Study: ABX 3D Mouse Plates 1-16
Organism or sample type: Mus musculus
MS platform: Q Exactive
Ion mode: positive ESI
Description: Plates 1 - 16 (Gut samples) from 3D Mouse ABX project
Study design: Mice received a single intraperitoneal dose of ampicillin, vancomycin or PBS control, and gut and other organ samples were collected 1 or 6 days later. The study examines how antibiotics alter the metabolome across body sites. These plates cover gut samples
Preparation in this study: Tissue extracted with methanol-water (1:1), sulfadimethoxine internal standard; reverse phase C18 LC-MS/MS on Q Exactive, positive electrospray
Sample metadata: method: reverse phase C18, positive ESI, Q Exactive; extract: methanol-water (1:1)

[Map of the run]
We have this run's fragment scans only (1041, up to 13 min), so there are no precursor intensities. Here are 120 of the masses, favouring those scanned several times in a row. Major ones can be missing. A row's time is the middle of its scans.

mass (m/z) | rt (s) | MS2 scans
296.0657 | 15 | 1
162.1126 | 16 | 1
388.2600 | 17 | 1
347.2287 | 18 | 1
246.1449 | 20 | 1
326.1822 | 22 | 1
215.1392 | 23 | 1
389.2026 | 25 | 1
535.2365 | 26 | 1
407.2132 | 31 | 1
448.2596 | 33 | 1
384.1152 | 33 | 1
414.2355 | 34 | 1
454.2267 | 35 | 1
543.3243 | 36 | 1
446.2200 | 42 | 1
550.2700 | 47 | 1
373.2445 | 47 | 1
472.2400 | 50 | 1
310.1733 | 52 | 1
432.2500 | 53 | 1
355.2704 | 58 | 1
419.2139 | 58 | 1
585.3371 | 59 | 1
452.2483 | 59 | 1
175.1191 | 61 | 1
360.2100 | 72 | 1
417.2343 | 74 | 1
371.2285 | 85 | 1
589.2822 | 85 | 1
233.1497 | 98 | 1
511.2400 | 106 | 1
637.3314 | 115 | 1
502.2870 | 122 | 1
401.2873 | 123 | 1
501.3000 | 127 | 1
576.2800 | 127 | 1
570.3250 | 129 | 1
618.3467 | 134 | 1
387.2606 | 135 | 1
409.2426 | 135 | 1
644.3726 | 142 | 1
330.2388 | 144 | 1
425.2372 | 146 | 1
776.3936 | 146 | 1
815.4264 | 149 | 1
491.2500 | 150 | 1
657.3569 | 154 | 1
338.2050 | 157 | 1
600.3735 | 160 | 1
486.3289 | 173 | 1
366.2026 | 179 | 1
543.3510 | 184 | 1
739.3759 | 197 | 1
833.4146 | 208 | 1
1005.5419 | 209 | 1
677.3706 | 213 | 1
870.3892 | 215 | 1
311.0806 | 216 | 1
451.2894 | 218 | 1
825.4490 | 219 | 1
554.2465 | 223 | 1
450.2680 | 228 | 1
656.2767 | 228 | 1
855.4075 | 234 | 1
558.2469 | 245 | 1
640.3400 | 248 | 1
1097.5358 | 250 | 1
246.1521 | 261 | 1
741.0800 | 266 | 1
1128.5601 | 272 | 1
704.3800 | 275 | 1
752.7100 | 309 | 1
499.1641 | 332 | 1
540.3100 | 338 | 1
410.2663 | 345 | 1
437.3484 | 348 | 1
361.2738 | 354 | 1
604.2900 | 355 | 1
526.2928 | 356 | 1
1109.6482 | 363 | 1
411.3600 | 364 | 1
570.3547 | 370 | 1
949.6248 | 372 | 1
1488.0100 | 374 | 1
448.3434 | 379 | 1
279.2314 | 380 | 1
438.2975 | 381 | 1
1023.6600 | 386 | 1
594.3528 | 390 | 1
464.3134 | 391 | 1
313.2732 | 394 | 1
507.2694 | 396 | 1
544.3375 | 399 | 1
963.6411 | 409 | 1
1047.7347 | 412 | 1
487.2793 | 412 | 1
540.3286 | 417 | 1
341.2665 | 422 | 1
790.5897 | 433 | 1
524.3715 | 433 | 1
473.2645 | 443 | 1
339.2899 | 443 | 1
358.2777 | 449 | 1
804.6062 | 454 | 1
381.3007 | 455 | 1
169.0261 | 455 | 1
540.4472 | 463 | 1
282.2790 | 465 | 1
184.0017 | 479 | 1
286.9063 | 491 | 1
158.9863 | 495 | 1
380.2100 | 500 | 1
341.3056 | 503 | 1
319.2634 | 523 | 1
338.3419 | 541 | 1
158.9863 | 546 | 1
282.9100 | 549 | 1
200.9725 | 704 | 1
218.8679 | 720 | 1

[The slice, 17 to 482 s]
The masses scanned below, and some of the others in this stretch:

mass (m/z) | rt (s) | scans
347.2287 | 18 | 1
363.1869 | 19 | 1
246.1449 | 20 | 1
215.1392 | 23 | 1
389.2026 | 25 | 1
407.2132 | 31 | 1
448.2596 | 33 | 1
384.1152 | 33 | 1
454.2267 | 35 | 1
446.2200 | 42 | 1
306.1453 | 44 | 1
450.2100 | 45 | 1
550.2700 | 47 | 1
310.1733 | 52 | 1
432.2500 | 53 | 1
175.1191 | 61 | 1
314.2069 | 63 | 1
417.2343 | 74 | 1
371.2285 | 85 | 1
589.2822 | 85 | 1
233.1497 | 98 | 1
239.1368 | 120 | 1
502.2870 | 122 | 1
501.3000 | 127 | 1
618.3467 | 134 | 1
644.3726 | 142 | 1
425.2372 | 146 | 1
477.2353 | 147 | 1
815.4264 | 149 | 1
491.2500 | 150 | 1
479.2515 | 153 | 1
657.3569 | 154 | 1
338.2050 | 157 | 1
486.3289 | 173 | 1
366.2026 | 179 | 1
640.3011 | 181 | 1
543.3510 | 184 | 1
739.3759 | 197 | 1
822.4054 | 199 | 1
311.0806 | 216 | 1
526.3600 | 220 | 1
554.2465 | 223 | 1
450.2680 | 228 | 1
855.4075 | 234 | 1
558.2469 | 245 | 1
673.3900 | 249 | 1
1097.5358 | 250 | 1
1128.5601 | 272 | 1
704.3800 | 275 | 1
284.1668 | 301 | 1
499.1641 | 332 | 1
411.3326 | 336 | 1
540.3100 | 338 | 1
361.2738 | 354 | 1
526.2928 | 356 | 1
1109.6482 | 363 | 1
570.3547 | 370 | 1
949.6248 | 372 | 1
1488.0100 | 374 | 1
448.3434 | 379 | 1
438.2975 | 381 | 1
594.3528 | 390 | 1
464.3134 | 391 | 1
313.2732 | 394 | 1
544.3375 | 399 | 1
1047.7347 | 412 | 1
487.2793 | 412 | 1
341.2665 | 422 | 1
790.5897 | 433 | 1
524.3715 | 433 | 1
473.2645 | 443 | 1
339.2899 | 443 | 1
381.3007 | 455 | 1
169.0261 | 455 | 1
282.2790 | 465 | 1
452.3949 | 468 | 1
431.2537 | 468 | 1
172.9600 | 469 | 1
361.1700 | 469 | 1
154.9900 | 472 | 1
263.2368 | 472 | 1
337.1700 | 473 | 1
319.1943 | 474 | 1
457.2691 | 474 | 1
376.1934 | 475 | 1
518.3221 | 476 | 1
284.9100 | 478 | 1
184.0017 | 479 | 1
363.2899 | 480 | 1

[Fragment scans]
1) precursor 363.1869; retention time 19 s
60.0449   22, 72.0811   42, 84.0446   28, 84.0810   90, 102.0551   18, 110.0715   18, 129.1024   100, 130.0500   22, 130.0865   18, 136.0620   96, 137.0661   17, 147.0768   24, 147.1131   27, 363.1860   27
Ion C14H27N4O7+, likely [M+H]+ of C14H26N4O7; structure open.
Peak formulas, by exact mass:
363.1860: precursor
147.1131: C6H15N2O2+
147.0768: C5H11N2O3+
130.0865: C6H12NO2+
130.0500: C5H8NO3+
110.0715: C5H8N3+
102.0551: C4H8NO2+
84.0810: C5H10N+
84.0446: C4H6NO+
72.0811: C4H10N+
60.0449: C2H6NO+
Ranked candidates for C14H26N4O7 [M+H]+:
Ser-Glu-Lys, NCCCCC(NC(=O)C(CCC(=O)O)NC(=O)C(N)CO)C(=O)O (0.15)
not listed (0.85)

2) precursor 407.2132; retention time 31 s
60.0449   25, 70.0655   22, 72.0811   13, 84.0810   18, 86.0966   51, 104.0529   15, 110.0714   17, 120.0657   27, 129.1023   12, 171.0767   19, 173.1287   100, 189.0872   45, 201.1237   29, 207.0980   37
Ion C16H31N4O8+, likely [M+H]+ of C16H30N4O8; structure open. Likely class: Polypeptides.
Peak formulas, by exact mass:
207.0980: C7H15N2O5+
201.1237: C9H17N2O3+
189.0872: C7H13N2O4+
173.1287: C8H17N2O2+
171.0767: C7H11N2O3+
120.0657: C4H10NO3+
110.0714: C5H8N3+
86.0966: C5H12N+
84.0810: C5H10N+
72.0811: C4H10N+
70.0655: C4H8N+
60.0449: C2H6NO+
Ranked candidates for C16H30N4O8 [M+H]+:
CC(C)CC(NC(=O)C(N)CO)C(=O)NC(CO)C(=O)NC(C(=O)O)C(C)O (in silico) (0.12)
not listed (0.88)

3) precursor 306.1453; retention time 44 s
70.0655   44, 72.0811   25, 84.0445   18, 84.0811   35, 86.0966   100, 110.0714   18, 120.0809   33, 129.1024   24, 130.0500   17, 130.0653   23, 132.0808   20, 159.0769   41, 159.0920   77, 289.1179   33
Ion formula probably C15H20N3O4+.
Peak formulas, by exact mass:
289.1179: C15H17N2O4+ loss of NH3
159.0920: C10H11N2+ loss of C5H9NO4
159.0769: C6H11N2O3+ loss of C9H9NO
132.0808: C9H10N+ loss of C6H10N2O4
130.0653: C9H8N+ loss of C6H12N2O4
130.0500: C5H8NO3+ loss of C10H12N2O
120.0809: C8H10N+ loss of C7H10N2O4
110.0714: C5H8N3+ loss of C10H12O4
86.0966: C5H12N+
84.0811: C5H10N+
84.0445: C4H6NO+
72.0811: C4H10N+
70.0655: C4H8N+

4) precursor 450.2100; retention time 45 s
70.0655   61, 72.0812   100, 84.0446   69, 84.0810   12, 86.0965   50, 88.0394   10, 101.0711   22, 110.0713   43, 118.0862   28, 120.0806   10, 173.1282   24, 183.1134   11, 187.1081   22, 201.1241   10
By mass alone: 120.0806 C8H10N+, 118.0862 C5H12NO2+, 110.0713 C5H8N3+, 101.0711 C4H9N2O+, 88.0394 C3H6NO2+, 86.0965 C5H12N+, 84.0810 C5H10N+, 84.0446 C4H6NO+, 72.0812 C4H10N+, 70.0655 C4H8N+. Possible markers: 110.0713 (histidine immonium), 86.0965 (leucine or isoleucine immonium), 84.0446 (glutamate or glutamine fragment). No confident formula. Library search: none.

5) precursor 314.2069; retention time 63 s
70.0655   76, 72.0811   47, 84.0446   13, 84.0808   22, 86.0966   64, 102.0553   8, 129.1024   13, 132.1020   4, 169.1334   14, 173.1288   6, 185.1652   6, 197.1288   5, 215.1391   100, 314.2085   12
Level 3: related to the [M+H]+ ion of H-Pro-Val-OH, CC(C)C(NC(=O)C1CCCN1)C(=O)O, with +C5H9NO (+99.0684 Da). That gives C15H27N3O4 ([M+H]+). Treat the relationship as a lead only.
Peak formulas, by exact mass:
314.2085: precursor
215.1391: C10H19N2O3+ loss of C5H9NO
185.1652: C10H21N2O+ loss of C5H7NO3
173.1288: C8H17N2O2+ loss of C7H11NO2
169.1334: C9H17N2O+ loss of C6H11NO3
86.0966: C5H12N+
84.0808: C5H10N+
84.0446: C4H6NO+
72.0811: C4H10N+
70.0655: C4H8N+

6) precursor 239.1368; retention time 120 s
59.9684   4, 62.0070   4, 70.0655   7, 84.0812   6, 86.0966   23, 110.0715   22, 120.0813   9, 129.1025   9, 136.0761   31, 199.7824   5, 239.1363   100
Ion C10H20N2NaO3+, likely [M+Na]+ of C10H20N2O3; structure open. Likely class: Carboxylic acids and derivatives. This ion alone may not settle the call.
Peak formulas, by exact mass:
239.1363: precursor
136.0761: C8H10NO+
120.0813: C8H10N+
86.0966: C5H12N+ loss of C5H8NNaO3
84.0812: C5H10N+ loss of C5H10NNaO3
70.0655: C4H8N+ loss of C6H12NNaO3

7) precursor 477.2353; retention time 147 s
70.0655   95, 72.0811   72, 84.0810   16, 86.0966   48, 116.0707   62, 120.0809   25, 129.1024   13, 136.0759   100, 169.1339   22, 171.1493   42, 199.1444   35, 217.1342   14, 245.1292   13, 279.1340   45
By mass alone: 171.1493 C9H19N2O+, 169.1339 C9H17N2O+, 136.0759 C8H10NO+, 120.0809 C8H10N+, 116.0707 C5H10NO2+, 86.0966 C5H12N+, 84.0810 C5H10N+, 72.0811 C4H10N+, 70.0655 C4H8N+. Possible markers: 136.0759 (tyrosine immonium), 120.0809 (phenylalanine immonium), 86.0966 (leucine or isoleucine immonium). No confident formula. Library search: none.

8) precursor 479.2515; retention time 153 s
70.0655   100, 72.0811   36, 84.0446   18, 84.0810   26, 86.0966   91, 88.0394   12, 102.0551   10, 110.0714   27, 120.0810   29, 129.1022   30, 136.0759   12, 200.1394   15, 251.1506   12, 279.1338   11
Ion C23H35N4O7+, likely [M+H]+ of C23H34N4O7; structure open.
Peak formulas, by exact mass:
279.1338: C14H19N2O4+
251.1506: C12H19N4O2+
200.1394: C9H18N3O2+
136.0759: C8H10NO+
120.0810: C8H10N+
110.0714: C5H8N3+
102.0551: C4H8NO2+
88.0394: C3H6NO2+
86.0966: C5H12N+
84.0810: C5H10N+
84.0446: C4H6NO+
72.0811: C4H10N+
70.0655: C4H8N+

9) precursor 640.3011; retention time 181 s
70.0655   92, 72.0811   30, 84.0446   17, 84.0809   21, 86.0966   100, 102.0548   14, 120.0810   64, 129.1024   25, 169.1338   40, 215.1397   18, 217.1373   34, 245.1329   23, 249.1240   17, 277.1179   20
Ion C29H46N5O9S+, likely [M+H]+ of C29H45N5O9S; structure open.
Peak formulas, by exact mass:
277.1179: C14H17N2O4+
249.1240: C13H17N2O3+
217.1373: C10H21N2OS+
215.1397: C10H19N2O3+
169.1338: C9H17N2O+
120.0810: C8H10N+
102.0548: C4H8NO2+
86.0966: C5H12N+
84.0809: C5H10N+
84.0446: C4H6NO+
72.0811: C4H10N+
70.0655: C4H8N+

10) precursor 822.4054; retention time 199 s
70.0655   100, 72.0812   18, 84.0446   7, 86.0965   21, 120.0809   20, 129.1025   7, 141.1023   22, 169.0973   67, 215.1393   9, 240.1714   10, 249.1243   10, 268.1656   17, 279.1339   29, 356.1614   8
Ion formula C41H56N7O11+; adduct and structure open. Likely class: Carboxylic acids and derivatives.
Peak formulas, by exact mass:
279.1339: C14H19N2O4+
268.1656: C13H22N3O3+
249.1243: C13H17N2O3+
240.1714: C12H22N3O2+
215.1393: C10H19N2O3+
169.0973: C8H13N2O2+
141.1023: C7H13N2O+
120.0809: C8H10N+
86.0965: C5H12N+
84.0446: C4H6NO+
72.0812: C4H10N+
70.0655: C4H8N+

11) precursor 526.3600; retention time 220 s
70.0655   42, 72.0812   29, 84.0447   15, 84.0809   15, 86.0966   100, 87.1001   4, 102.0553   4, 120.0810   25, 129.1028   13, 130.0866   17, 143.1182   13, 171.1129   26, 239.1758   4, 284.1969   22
Ion formula C26H48N5O6+; adduct and structure open.
Peak formulas, by exact mass:
284.1969: C14H26N3O3+
239.1758: C13H23N2O2+
171.1129: C8H15N2O2+
143.1182: C7H15N2O+
130.0866: C6H12NO2+
120.0810: C8H10N+
86.0966: C5H12N+
84.0809: C5H10N+
84.0447: C4H6NO+
72.0812: C4H10N+
70.0655: C4H8N+

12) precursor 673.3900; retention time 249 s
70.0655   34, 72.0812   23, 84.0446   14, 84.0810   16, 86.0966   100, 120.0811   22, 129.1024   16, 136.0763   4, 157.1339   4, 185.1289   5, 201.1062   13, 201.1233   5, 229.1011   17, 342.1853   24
By mass alone: 120.0811 C8H10N+, 86.0966 C5H12N+, 84.0810 C5H10N+, 84.0446 C4H6NO+, 72.0812 C4H10N+, 70.0655 C4H8N+. Possible markers: 120.0811 (phenylalanine immonium), 86.0966 (leucine or isoleucine immonium), 84.0810 (lysine or pipecolate immonium). Formula candidates: C33H57N2O12+ 0.30. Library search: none.

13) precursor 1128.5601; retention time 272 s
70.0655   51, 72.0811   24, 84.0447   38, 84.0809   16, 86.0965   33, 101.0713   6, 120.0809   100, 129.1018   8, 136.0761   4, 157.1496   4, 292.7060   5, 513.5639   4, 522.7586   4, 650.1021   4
By mass alone: 120.0809 C8H10N+, 101.0713 C4H9N2O+, 86.0965 C5H12N+, 84.0809 C5H10N+, 84.0447 C4H6NO+, 72.0811 C4H10N+, 70.0655 C4H8N+. Possible markers: 120.0809 (phenylalanine immonium), 86.0965 (leucine or isoleucine immonium), 84.0809 (lysine or pipecolate immonium). No confident formula. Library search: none.

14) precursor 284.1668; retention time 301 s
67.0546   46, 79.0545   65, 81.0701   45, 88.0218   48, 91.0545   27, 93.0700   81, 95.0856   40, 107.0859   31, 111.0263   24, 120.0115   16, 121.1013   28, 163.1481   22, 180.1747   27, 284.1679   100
Ion formula C15H26NO2S+; adduct and structure open.
Peak formulas, by exact mass:
284.1679: precursor
180.1747: C12H22N+ loss of C3H4O2S
163.1481: C12H19+ loss of C3H7NO2S
121.1013: C9H13+ loss of C6H13NO2S
120.0115: C3H6NO2S+ loss of C12H20
111.0263: C6H7S+ loss of C9H19NO2
107.0859: C8H11+ loss of C7H15NO2S
95.0856: C7H11+ loss of C8H15NO2S
93.0700: C7H9+ loss of C8H17NO2S
91.0545: C7H7+ loss of C8H19NO2S
88.0218: C3H6NS+ loss of C12H20O2
81.0701: C6H9+
79.0545: C6H7+
67.0546: C5H7+

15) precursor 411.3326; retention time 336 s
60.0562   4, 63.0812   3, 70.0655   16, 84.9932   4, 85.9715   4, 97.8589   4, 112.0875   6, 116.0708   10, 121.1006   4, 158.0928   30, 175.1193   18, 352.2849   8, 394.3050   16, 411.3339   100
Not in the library, but it fragments like C14:0 N-Acyl Arginine (CCCCCCCCCCCCCC(=O)NC(CCCN=C(N)N)C(=O)O) offset by +26.0157 = +C2H2. Likely C22H42N4O3, observed as [M+H]+. The formula is firmer than the structure.
Peak formulas, by exact mass:
411.3339: precursor
352.2849: C21H38NO3+ loss of CH5N3
175.1193: C6H15N4O2+
158.0928: C6H12N3O2+
121.1006: C9H13+
116.0708: C5H10NO2+
112.0875: C5H10N3+
70.0655: C4H8N+

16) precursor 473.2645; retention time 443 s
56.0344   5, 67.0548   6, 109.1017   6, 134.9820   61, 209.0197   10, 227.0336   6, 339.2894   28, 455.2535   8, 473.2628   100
Ion C22H43NaO7P+, likely [M+Na]+ of C22H43O7P; structure open. Likely class: Glycerophospholipids.
Peak formulas, by exact mass:
473.2628: precursor
455.2535: C22H41NaO6P+ loss of H2O
339.2894: C21H39O3+ loss of CH4NaO4P
209.0197: C4H11NaO6P+
134.9820: CH5NaO4P+
109.1017: C8H13+
67.0548: C5H7+

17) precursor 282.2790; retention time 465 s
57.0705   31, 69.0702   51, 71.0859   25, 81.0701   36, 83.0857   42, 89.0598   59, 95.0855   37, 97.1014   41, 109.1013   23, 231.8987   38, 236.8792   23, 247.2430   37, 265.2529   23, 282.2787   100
Ion formula C18H36NO+; adduct and structure open. Likely class: Fatty Acyls.
Peak formulas, by exact mass:
282.2787: precursor
265.2529: C18H33O+ loss of NH3
247.2430: C18H31+ loss of H2O + NH3
109.1013: C8H13+ loss of C10H23NO
97.1014: C7H13+ loss of C11H23NO
95.0855: C7H11+ loss of C11H25NO
83.0857: C6H11+ loss of C12H25NO
81.0701: C6H9+
71.0859: C5H11+
69.0702: C5H9+
57.0705: C4H9+

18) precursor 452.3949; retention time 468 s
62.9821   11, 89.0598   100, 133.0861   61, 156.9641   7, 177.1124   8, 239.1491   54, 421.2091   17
Likely CCCCCCCCCCCCCCOCCOCCOCCOCCOCCO or a close isomer (C24H50O6, [M+NH4]+). Likely class: Organooxygen compounds.
Peak formulas, by exact mass:
239.1491: C10H23O6+

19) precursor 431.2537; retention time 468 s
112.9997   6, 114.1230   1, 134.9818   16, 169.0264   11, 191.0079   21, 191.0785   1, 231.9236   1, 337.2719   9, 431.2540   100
Ion formula probably C20H41NaO6P+.
Peak formulas, by exact mass:
431.2540: precursor
337.2719: C19H38NaO3+ loss of CH3O3P
191.0079: C4H9NaO5P+
134.9818: CH5NaO4P+
Ranked candidates for C20H41O6P [M+Na]+:
CCCCCCCCCCCCCCCC1OCC(COP(=O)(O)OC)O1 (in silico) (0.13)
not listed (0.87)

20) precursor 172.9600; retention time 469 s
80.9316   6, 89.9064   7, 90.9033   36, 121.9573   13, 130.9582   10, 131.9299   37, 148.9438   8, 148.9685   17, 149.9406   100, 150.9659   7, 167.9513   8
Likely inorganic or metal-containing ion.

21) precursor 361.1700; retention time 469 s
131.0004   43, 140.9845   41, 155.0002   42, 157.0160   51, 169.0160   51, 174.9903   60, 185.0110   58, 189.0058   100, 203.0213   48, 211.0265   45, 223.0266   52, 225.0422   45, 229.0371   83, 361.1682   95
Reads as nickel adduct ion (NiC17H35O2S+).

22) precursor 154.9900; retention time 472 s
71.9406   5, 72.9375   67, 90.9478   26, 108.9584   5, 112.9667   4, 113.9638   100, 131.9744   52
Likely inorganic or metal-containing ion.

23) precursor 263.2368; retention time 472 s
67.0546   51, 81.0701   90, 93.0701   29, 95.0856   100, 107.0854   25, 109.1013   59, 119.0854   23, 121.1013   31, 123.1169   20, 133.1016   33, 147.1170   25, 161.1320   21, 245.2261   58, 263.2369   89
Ion formula C18H31O+; adduct and structure open. Likely class: Fatty Acyls.
Peak formulas, by exact mass:
263.2369: precursor
245.2261: C18H29+ loss of H2O
161.1320: C12H17+ loss of C6H14O
147.1170: C11H15+ loss of C7H16O
133.1016: C10H13+ loss of C8H18O
123.1169: C9H15+ loss of C9H16O
121.1013: C9H13+ loss of C9H18O
119.0854: C9H11+ loss of C9H20O
109.1013: C8H13+ loss of C10H18O
107.0854: C8H11+ loss of C10H20O
95.0856: C7H11+ loss of C11H20O
93.0701: C7H9+ loss of C11H22O
81.0701: C6H9+ loss of C12H22O
67.0546: C5H7+ loss of C13H24O

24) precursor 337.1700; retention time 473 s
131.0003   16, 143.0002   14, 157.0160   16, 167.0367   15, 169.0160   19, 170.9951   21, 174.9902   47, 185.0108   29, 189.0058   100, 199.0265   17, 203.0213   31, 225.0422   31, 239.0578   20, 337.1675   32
Reads as nickel adduct ion (NiC15H35O2S+).

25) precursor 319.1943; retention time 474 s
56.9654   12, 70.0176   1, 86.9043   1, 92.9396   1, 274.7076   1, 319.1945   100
Reads as calcium adduct ion (CaC18H31O2+). A better scan would help confirm this.

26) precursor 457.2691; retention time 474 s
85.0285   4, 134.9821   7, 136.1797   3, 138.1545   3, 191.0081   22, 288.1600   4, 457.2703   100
Ion formula probably C22H43NaO6P+.
Peak formulas, by exact mass:
457.2703: precursor
191.0081: C4H9NaO5P+
134.9821: CH5NaO4P+
85.0285: C4H5O2+

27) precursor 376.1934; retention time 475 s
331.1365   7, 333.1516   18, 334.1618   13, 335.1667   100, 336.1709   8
Formula candidates: C21H30NO3S+ 0.44. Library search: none.

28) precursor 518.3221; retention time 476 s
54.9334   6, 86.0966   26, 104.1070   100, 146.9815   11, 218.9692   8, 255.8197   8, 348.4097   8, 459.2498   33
Likely the lipid LPC 16:0 (C24H50NO7P, [M+Na]+).
Peak formulas, by exact mass:
459.2498: C21H41NaO7P+ loss of C3H9N
146.9815: C2H5NaO4P+
104.1070: C5H14NO+
86.0966: C5H12N+

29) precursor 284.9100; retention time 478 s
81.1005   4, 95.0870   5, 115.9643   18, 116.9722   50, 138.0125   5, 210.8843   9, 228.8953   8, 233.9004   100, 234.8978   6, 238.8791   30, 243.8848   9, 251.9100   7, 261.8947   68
Likely inorganic or metal-containing ion.

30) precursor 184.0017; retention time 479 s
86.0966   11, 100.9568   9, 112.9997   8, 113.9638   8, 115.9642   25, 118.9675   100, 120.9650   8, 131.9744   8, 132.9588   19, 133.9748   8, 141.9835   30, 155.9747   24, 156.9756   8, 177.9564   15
Likely inorganic or metal-containing ion.

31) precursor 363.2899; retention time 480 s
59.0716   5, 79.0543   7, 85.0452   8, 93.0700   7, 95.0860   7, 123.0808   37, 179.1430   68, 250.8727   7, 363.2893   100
Ion formula probably C23H39O3+. A better scan would help confirm this.
Peak formulas, by exact mass:
363.2893: precursor
179.1430: C12H19O+ loss of C11H20O2
123.0808: C8H11O+
95.0860: C7H11+
93.0700: C7H9+
79.0543: C6H7+

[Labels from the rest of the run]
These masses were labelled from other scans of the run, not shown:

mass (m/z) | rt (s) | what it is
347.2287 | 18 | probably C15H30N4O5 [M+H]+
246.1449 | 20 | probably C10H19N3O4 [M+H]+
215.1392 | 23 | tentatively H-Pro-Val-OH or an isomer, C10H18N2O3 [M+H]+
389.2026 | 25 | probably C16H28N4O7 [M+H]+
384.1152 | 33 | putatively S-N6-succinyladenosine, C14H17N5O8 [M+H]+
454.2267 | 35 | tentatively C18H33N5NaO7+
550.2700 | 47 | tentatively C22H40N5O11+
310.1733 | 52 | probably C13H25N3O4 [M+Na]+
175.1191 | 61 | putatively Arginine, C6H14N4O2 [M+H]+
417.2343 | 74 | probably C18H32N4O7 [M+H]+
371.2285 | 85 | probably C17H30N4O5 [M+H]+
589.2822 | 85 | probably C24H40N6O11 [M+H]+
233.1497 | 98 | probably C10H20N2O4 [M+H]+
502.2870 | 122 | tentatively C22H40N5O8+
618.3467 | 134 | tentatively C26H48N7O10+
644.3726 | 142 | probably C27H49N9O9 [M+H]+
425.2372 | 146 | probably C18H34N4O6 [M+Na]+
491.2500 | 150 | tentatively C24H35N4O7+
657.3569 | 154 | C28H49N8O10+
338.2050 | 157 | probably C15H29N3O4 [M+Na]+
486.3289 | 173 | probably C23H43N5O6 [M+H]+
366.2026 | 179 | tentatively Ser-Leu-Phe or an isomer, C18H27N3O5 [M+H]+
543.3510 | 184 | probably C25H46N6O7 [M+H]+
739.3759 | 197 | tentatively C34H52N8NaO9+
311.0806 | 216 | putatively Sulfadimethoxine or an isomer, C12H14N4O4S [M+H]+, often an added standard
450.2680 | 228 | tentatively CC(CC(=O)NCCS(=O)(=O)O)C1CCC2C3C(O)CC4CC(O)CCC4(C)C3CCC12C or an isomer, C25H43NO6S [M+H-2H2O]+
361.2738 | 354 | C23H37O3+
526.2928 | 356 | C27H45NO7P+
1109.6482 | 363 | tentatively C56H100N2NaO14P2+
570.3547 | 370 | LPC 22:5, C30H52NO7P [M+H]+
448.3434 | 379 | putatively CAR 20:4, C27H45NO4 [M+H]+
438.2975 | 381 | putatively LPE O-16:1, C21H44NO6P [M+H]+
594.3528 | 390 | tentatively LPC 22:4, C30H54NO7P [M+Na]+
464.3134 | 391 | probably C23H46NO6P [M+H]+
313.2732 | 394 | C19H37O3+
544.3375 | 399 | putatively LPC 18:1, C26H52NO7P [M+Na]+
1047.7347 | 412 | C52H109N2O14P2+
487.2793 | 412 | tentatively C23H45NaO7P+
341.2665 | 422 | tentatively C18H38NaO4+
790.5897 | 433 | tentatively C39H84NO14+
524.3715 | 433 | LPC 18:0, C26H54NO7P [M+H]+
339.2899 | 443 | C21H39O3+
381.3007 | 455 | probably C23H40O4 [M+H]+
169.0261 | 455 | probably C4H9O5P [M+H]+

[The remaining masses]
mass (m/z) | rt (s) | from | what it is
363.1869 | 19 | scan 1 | probably C14H26N4O7 [M+H]+
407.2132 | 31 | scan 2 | probably C16H30N4O8 [M+H]+
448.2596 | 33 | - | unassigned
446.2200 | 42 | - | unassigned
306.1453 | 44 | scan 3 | tentatively C15H20N3O4+
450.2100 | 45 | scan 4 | unassigned
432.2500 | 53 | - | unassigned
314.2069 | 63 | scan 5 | probably C15H27N3O4 [M+H]+
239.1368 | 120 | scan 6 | probably C10H20N2O3 [M+Na]+
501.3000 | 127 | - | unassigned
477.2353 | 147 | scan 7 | unassigned
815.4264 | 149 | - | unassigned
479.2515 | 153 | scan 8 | probably C23H34N4O7 [M+H]+
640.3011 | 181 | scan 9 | probably C29H45N5O9S [M+H]+
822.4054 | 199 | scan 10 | C41H56N7O11+
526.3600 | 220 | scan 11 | C26H48N5O6+
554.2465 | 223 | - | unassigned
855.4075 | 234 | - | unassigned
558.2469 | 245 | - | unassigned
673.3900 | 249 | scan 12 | unassigned
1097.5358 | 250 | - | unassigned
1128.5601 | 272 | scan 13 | unassigned
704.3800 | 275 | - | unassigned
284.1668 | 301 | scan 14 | C15H26NO2S+
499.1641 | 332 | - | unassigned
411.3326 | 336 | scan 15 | probably C22H42N4O3 [M+H]+
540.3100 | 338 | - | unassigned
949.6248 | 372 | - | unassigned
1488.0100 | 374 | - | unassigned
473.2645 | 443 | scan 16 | probably C22H43O7P [M+Na]+
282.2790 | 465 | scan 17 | C18H36NO+
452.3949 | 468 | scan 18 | likely CCCCCCCCCCCCCCOCCOCCOCCOCCOCCO or an isomer, C24H50O6 [M+NH4]+, usually a lab contaminant
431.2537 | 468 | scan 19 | tentatively C20H41NaO6P+
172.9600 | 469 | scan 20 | probably an inorganic or metal-containing ion
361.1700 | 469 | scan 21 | probably a nickel adduct ion
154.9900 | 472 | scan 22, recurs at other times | probably an inorganic or metal-containing ion (perhaps background, or a peak's tail)
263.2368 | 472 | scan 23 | C18H31O+
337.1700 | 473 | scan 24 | probably a nickel adduct ion
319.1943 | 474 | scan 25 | probably a calcium adduct ion
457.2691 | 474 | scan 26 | tentatively C22H43NaO6P+
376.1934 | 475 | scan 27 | unassigned
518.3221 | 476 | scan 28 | likely LPC 16:0, C24H50NO7P [M+Na]+
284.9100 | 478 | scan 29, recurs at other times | probably an inorganic or metal-containing ion (perhaps background, or a peak's tail)
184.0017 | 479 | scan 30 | probably an inorganic or metal-containing ion
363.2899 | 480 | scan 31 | tentatively C23H39O3+